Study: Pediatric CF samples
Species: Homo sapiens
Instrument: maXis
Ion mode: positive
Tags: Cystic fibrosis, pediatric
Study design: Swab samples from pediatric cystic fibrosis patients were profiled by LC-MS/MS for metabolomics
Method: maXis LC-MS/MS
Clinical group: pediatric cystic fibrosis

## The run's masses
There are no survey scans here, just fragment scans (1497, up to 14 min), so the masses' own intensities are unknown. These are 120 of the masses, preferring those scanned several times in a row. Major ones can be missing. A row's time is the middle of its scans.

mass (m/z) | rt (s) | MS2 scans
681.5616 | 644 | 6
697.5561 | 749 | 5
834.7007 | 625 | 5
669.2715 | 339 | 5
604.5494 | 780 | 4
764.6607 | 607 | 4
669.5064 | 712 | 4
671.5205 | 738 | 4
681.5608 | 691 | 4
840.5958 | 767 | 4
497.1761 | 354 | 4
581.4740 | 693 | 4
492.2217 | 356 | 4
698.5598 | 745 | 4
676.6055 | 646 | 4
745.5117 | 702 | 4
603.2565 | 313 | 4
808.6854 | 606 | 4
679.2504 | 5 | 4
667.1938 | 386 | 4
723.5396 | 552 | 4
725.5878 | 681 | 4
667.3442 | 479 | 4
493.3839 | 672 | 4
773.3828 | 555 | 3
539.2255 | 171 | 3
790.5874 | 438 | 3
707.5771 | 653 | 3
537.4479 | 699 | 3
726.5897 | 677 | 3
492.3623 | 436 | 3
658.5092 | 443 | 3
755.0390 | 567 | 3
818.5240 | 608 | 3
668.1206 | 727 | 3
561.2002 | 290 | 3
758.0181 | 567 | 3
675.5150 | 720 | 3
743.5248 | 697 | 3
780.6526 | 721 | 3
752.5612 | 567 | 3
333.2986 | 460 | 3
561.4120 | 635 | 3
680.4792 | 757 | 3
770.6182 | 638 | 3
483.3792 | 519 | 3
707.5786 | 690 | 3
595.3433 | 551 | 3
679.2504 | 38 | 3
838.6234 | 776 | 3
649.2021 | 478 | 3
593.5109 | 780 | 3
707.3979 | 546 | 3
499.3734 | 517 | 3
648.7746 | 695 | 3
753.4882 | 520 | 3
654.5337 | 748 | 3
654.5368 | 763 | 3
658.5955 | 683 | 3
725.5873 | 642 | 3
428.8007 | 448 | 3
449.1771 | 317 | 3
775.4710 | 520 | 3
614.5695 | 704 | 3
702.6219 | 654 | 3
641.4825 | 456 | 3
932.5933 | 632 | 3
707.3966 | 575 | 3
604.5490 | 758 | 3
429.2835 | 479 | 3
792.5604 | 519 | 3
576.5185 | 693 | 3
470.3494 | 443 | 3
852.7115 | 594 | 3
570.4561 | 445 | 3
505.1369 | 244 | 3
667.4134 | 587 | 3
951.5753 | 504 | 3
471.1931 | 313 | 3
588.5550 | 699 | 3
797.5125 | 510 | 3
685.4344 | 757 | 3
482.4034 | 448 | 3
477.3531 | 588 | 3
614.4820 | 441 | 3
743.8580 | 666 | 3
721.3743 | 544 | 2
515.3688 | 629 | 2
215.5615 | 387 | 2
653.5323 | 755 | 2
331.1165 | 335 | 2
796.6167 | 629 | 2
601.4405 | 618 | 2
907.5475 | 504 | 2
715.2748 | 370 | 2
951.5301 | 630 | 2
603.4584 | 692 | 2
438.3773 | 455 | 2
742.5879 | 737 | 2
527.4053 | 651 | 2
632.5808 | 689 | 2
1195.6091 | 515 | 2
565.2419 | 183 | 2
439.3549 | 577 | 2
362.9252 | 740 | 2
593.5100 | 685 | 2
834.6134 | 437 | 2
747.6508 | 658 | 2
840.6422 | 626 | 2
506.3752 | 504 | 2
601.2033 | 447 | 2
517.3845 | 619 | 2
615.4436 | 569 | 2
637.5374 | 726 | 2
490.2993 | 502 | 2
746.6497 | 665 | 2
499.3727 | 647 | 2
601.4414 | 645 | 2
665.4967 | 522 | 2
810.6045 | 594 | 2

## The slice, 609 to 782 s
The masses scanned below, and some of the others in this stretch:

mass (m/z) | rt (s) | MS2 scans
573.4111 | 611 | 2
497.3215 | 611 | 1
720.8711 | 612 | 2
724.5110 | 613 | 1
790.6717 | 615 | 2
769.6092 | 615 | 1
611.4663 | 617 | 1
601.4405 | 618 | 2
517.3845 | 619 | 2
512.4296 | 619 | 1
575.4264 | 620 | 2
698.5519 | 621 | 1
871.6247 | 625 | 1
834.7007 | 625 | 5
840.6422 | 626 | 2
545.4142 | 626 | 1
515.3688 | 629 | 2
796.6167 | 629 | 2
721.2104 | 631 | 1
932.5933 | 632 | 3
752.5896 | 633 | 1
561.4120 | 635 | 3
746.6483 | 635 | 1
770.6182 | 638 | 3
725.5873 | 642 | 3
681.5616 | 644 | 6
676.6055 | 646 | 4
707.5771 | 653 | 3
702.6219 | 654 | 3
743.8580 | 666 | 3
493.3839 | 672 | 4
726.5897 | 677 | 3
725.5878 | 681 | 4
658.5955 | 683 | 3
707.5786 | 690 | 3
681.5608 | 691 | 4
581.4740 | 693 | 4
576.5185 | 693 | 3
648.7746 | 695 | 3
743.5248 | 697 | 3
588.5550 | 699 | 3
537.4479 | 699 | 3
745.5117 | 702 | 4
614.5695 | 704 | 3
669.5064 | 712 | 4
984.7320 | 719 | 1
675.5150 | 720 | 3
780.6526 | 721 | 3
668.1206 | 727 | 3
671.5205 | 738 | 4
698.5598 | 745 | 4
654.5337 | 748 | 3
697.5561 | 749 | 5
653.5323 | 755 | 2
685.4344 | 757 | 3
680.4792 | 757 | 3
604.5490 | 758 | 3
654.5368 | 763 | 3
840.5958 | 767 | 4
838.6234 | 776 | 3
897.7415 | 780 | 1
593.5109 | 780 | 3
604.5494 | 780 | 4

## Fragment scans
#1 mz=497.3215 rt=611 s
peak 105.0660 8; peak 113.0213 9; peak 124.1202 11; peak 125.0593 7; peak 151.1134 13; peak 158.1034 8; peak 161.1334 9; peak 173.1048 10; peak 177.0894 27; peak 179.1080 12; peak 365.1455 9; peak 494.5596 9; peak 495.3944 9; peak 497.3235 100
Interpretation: Ion formula probably C29H46NaO5+. This ion alone may not settle the call.

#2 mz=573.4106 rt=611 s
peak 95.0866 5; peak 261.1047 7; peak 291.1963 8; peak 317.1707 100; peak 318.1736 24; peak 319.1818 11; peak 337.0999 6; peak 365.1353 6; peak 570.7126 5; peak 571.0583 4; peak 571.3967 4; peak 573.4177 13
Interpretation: Ion formula probably C33H58NaO6+. This scan alone may not settle the call. Estimated probability 0.82.
Assigned peaks:
  317.1707 = C17H26NaO4+
  573.4177 = C33H58NaO6+ (precursor)

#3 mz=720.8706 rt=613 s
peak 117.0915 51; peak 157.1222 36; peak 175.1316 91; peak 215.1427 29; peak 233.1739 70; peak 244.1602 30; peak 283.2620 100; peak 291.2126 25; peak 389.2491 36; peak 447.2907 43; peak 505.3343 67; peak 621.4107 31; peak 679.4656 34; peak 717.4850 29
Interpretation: Small ions: 157.1222 C9H17O2+, 117.0915 C6H13O2+. No formula scored well. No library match.

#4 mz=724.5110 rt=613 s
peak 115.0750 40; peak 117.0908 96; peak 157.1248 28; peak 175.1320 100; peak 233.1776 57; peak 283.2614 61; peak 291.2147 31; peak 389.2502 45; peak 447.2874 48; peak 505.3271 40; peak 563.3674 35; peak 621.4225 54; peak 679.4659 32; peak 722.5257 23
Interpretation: Small ions: 117.0908 C6H13O2+, 115.0750 C6H11O2+. No formula scored well. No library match.

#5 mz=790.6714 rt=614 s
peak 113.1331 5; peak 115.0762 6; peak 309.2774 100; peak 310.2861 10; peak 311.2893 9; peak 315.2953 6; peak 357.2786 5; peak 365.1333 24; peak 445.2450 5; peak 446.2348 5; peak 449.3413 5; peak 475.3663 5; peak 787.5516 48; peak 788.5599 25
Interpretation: Ion formula probably C45H92NO9+. This scan alone may not settle the call. Estimated probability 0.69.
Assigned peaks:
  113.1331 = C8H17+
  309.2774 = C20H37O2+
  357.2786 = C24H37O2+
Ranked candidates for C45H88O9 [M+NH4]+:
  CCCCCCCCC=CCCCCCCCC(=O)OCCOCCOCCOCCOCCOCCOCCOCCCCCCCCCCCCC (in silico) 13%
  none of these 87%

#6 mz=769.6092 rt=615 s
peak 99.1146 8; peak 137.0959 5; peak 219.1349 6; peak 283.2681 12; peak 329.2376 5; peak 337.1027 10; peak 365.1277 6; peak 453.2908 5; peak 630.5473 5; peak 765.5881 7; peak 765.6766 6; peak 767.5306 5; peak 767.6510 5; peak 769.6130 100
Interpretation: Ion formula probably C43H86NaO9+. This ion alone may not settle the call.

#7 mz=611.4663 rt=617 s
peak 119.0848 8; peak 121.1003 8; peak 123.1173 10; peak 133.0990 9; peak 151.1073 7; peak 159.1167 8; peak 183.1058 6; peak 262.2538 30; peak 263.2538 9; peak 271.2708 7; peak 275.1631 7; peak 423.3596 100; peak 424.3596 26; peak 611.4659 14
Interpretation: Ion formula probably C39H63O5+. Estimated probability 0.81.
Assigned peaks:
  119.0848 = C9H11+
  121.1003 = C9H13+
  123.1173 = C9H15+
  159.1167 = C12H15+
  275.1631 = C17H23O3+
  423.3596 = C30H47O+
  611.4659 = C39H63O5+ (precursor)

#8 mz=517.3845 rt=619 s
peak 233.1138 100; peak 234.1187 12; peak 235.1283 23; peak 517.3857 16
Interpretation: Ion formula probably C30H54NaO5+. This ion alone may not settle the call. Estimated probability 0.80.
Assigned peaks:
  233.1138 = C12H18NaO3+
  517.3857 = C30H54NaO5+ (precursor)

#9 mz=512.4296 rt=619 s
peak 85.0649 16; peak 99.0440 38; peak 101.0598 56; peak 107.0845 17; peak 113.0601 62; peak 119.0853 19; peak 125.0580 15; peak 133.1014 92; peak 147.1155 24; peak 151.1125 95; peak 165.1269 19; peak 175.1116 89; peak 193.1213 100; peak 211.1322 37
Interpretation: Ion C30H58NO5+, likely [M+NH4]+ of C30H54O5; structure open. This scan alone may not settle the call. Estimated probability 0.72.
Assigned peaks:
  85.0649 = C5H9O+
  99.0440 = C5H7O2+
  101.0598 = C5H9O2+
  107.0845 = C8H11+
  113.0601 = C6H9O2+
  119.0853 = C9H11+
  133.1014 = C10H13+
  147.1155 = C11H15+
  165.1269 = C11H17O+
  175.1116 = C12H15O+
  193.1213 = C12H17O2+
  211.1322 = C12H19O3+

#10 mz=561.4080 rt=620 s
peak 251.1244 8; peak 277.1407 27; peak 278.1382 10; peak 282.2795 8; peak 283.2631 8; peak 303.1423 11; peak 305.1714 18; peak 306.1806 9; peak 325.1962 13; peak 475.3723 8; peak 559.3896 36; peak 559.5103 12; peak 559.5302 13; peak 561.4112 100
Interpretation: Ion formula probably C32H58NaO6+. This scan alone may not settle the call.

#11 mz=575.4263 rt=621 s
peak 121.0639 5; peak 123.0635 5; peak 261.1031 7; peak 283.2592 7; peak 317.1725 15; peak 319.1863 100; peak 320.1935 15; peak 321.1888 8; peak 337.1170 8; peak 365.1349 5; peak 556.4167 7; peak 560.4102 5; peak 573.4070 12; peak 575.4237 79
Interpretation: Ion formula probably C33H60NaO6+. Estimated probability 0.59.
Assigned peaks:
  121.0639 = C8H9O+
  317.1725 = C17H26NaO4+
  319.1863 = C17H28NaO4+
  575.4237 = C33H60NaO6+ (precursor)

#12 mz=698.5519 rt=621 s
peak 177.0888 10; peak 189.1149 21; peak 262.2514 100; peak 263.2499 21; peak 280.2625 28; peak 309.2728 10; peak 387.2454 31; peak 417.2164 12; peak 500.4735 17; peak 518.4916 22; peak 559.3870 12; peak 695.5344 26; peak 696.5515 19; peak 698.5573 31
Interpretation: Likely the lipid HexCer 34:2;O2 (C40H75NO8, [M+H]+). Estimated probability 0.74.
Assigned peaks:
  189.1149 = C12H15NO+•
  262.2514 = C18H32N+
  280.2625 = C18H34NO+
  518.4916 = C34H64NO2+
  698.5573 = C40H76NO8+ (precursor)

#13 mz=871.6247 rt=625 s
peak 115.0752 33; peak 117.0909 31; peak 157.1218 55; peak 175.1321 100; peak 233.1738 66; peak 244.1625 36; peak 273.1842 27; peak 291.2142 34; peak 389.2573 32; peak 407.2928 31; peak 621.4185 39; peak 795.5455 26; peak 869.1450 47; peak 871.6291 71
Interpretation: Small ions: 157.1218 C9H17O2+, 117.0909 C6H13O2+, 115.0752 C6H11O2+. No formula scored well. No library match.

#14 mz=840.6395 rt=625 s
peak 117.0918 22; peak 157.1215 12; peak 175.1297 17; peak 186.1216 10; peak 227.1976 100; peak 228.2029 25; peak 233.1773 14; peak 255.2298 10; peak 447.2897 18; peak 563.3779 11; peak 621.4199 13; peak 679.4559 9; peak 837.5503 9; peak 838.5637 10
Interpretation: Composition C44H90NO13+; not identified further. This scan alone may not settle the call.

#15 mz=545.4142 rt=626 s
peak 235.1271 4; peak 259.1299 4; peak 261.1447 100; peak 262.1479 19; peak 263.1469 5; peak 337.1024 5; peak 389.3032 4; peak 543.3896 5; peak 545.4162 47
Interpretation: Ion C32H58NaO5+, likely [M+Na]+ of C32H58O5; structure open. Estimated probability 0.82.
Assigned peaks:
  259.1299 = C14H20NaO3+
  261.1447 = C14H22NaO3+
  545.4162 = C32H58NaO5+ (precursor)
Ranked candidates for C32H58O5 [M+Na]+:
  CCCCCCCCCCCCCCCCCC(=O)OC1CCC(C)C23OC(C)C(CC(O)C12C)C3O (in silico) 4%
  CCCCCCCCCCCCCCCCCC(=O)OC1CCC(O)C2CC(=O)OC(C)CCCCC12 (in silico) 3%
  CCCCCCCCCCCCCCCCCOC1OC2OC3(C)CCC4C(C)CCC(C1C)C24OO3 (in silico) 3%
  none of these 90%

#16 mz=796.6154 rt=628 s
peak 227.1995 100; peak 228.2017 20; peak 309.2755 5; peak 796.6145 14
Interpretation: Ion formula probably C42H86NO12+. This scan alone may not settle the call. Estimated probability 0.59.
Assigned peaks:
  227.1995 = C14H27O2+
  796.6145 = C42H86NO12+ (precursor)
Ranked candidates for C42H82O12 [M+NH4]+:
  CCCCCCCCCCCC(=O)OCCOCCOCCOCCOCCOCCOCCOCCOCCOC(=O)CCCCCCCCCCC 38%
  none of these 62%

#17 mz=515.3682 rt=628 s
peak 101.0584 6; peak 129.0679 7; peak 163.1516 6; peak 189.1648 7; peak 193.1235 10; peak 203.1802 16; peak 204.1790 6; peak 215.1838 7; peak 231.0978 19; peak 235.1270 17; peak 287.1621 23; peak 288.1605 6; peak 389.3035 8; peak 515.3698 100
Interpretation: Ion formula probably C30H52NaO5+. This scan alone may not settle the call.

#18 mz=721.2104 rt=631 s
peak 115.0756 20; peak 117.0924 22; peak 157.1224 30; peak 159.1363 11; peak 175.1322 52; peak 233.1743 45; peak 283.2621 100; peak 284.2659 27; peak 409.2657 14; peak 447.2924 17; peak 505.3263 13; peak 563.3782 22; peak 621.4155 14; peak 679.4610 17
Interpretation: Small ions: 157.1224 C9H17O2+, 115.0756 C6H11O2+. No formula scored well. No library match.

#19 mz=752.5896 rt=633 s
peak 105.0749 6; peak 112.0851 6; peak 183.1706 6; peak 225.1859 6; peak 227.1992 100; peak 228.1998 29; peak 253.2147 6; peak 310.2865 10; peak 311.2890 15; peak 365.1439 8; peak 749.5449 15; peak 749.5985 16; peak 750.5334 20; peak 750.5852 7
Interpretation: Ion formula probably C40H82NO11+. This scan alone may not settle the call. Estimated probability 0.56.
Assigned peaks:
  227.1992 = C14H27O2+
  253.2147 = C16H29O2+
  365.1439 = C15H25O10+
Ranked candidates for C40H78O11 [M+NH4]+:
  CCCCCCCCCCCC(=O)OCCOCCOCCOCCOCCOCCOCCOCCOC(=O)CCCCCCCCCCC 42%
  none of these 58%

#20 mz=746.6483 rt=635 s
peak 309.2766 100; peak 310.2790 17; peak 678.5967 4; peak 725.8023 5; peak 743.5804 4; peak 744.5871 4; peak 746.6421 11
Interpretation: Ion formula probably C43H88NO8+. This ion alone may not settle the call. Estimated probability 0.65.
Assigned peaks:
  309.2766 = C20H37O2+
  746.6421 = C43H88NO8+ (precursor)

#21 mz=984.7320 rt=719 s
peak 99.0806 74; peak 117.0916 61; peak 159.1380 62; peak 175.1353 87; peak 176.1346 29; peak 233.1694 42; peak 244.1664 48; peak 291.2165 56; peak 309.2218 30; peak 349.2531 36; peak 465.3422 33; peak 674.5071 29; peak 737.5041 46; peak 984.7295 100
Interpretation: Small ions: 159.1380 C9H19O2+, 99.0806 C6H11O+. No formula scored well. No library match.

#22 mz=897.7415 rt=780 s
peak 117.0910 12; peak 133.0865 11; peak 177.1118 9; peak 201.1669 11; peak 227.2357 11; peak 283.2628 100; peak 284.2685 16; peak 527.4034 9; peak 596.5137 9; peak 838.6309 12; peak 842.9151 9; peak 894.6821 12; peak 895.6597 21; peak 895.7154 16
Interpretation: Small ions: 117.0910 C6H13O2+. No formula scored well. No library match.

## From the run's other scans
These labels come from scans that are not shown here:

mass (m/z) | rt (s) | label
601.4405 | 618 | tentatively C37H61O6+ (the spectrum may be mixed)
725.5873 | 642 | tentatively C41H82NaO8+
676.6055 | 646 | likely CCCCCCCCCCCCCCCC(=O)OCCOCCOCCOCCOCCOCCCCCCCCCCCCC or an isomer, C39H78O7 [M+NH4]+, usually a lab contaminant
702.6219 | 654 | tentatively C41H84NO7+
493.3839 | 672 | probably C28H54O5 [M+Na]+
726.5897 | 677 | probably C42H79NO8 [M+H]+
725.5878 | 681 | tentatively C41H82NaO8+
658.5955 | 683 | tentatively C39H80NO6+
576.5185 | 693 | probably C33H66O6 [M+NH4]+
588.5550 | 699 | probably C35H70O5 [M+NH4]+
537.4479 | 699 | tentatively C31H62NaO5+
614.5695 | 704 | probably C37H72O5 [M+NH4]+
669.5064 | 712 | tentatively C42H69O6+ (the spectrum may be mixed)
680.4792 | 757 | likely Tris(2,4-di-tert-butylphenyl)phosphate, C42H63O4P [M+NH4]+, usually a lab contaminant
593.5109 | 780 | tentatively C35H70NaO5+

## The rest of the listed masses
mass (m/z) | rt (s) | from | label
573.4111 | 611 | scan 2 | tentatively C33H58NaO6+
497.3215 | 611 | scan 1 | tentatively C29H46NaO5+
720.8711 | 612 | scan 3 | unassigned
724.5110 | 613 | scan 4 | unassigned
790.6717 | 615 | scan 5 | tentatively C45H92NO9+
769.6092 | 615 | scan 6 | tentatively C43H86NaO9+
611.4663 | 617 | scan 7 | tentatively C39H63O5+
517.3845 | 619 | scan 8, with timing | probably [M+Na]+ of the molecule that gives 512.4296 (C30H54O5)
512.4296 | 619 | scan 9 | probably C30H54O5 [M+NH4]+
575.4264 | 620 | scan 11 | tentatively C33H60NaO6+
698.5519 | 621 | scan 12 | likely HexCer 34:2;O2, C40H75NO8 [M+H]+
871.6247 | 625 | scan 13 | unassigned
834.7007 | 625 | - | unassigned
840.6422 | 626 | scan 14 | probably C44H90NO13+
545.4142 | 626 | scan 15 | probably C32H58O5 [M+Na]+
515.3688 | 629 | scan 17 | tentatively C30H52NaO5+
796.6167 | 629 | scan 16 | tentatively C42H86NO12+
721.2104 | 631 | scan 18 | unassigned
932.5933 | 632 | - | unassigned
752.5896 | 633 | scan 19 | tentatively C40H82NO11+
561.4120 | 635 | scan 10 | tentatively C32H58NaO6+
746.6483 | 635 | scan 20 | tentatively C43H88NO8+
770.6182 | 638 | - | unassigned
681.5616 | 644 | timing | probably [M+Na]+ of the molecule that gives 676.6055 (C39H78O7), usually a lab contaminant
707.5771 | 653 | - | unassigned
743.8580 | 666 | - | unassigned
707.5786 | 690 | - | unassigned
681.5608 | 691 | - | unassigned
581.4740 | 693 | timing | probably [M+Na]+ of the molecule that gives 576.5185 (C33H66O6)
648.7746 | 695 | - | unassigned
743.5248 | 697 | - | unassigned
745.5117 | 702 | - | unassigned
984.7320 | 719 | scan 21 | unassigned
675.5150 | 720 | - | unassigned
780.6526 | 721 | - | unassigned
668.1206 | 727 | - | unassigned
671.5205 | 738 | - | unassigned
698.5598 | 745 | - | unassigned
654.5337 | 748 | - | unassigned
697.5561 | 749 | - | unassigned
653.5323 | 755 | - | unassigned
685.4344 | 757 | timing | probably [M+Na]+ of the molecule that gives 680.4792 (likely Tris(2,4-di-tert-butylphenyl)phosphate), usually a lab contaminant
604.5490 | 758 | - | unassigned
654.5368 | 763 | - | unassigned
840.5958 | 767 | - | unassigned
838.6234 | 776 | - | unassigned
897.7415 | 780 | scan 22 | unassigned
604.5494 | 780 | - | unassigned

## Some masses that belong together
- At 619 s, 2 masses probably come from one molecule, C30H54O5: 512.4296 [M+NH4]+ and 517.3845 [M+Na]+.
- At 646 s, 2 masses probably come from one molecule, likely CCCCCCCCCCCCCCCC(=O)OCCOCCOCCOCCOCCOCCCCCCCCCCCCC or an isomer (C39H78O7), usually a lab contaminant: 676.6055 [M+NH4]+ and 681.5616 [M+Na]+.
- At 693 s, 2 masses probably come from one molecule, C33H66O6: 576.5185 [M+NH4]+ and 581.4740 [M+Na]+.
- At 757 s, 2 masses probably come from one molecule, likely Tris(2,4-di-tert-butylphenyl)phosphate (C42H63O4P), usually a lab contaminant: 680.4792 [M+NH4]+ and 685.4344 [M+Na]+.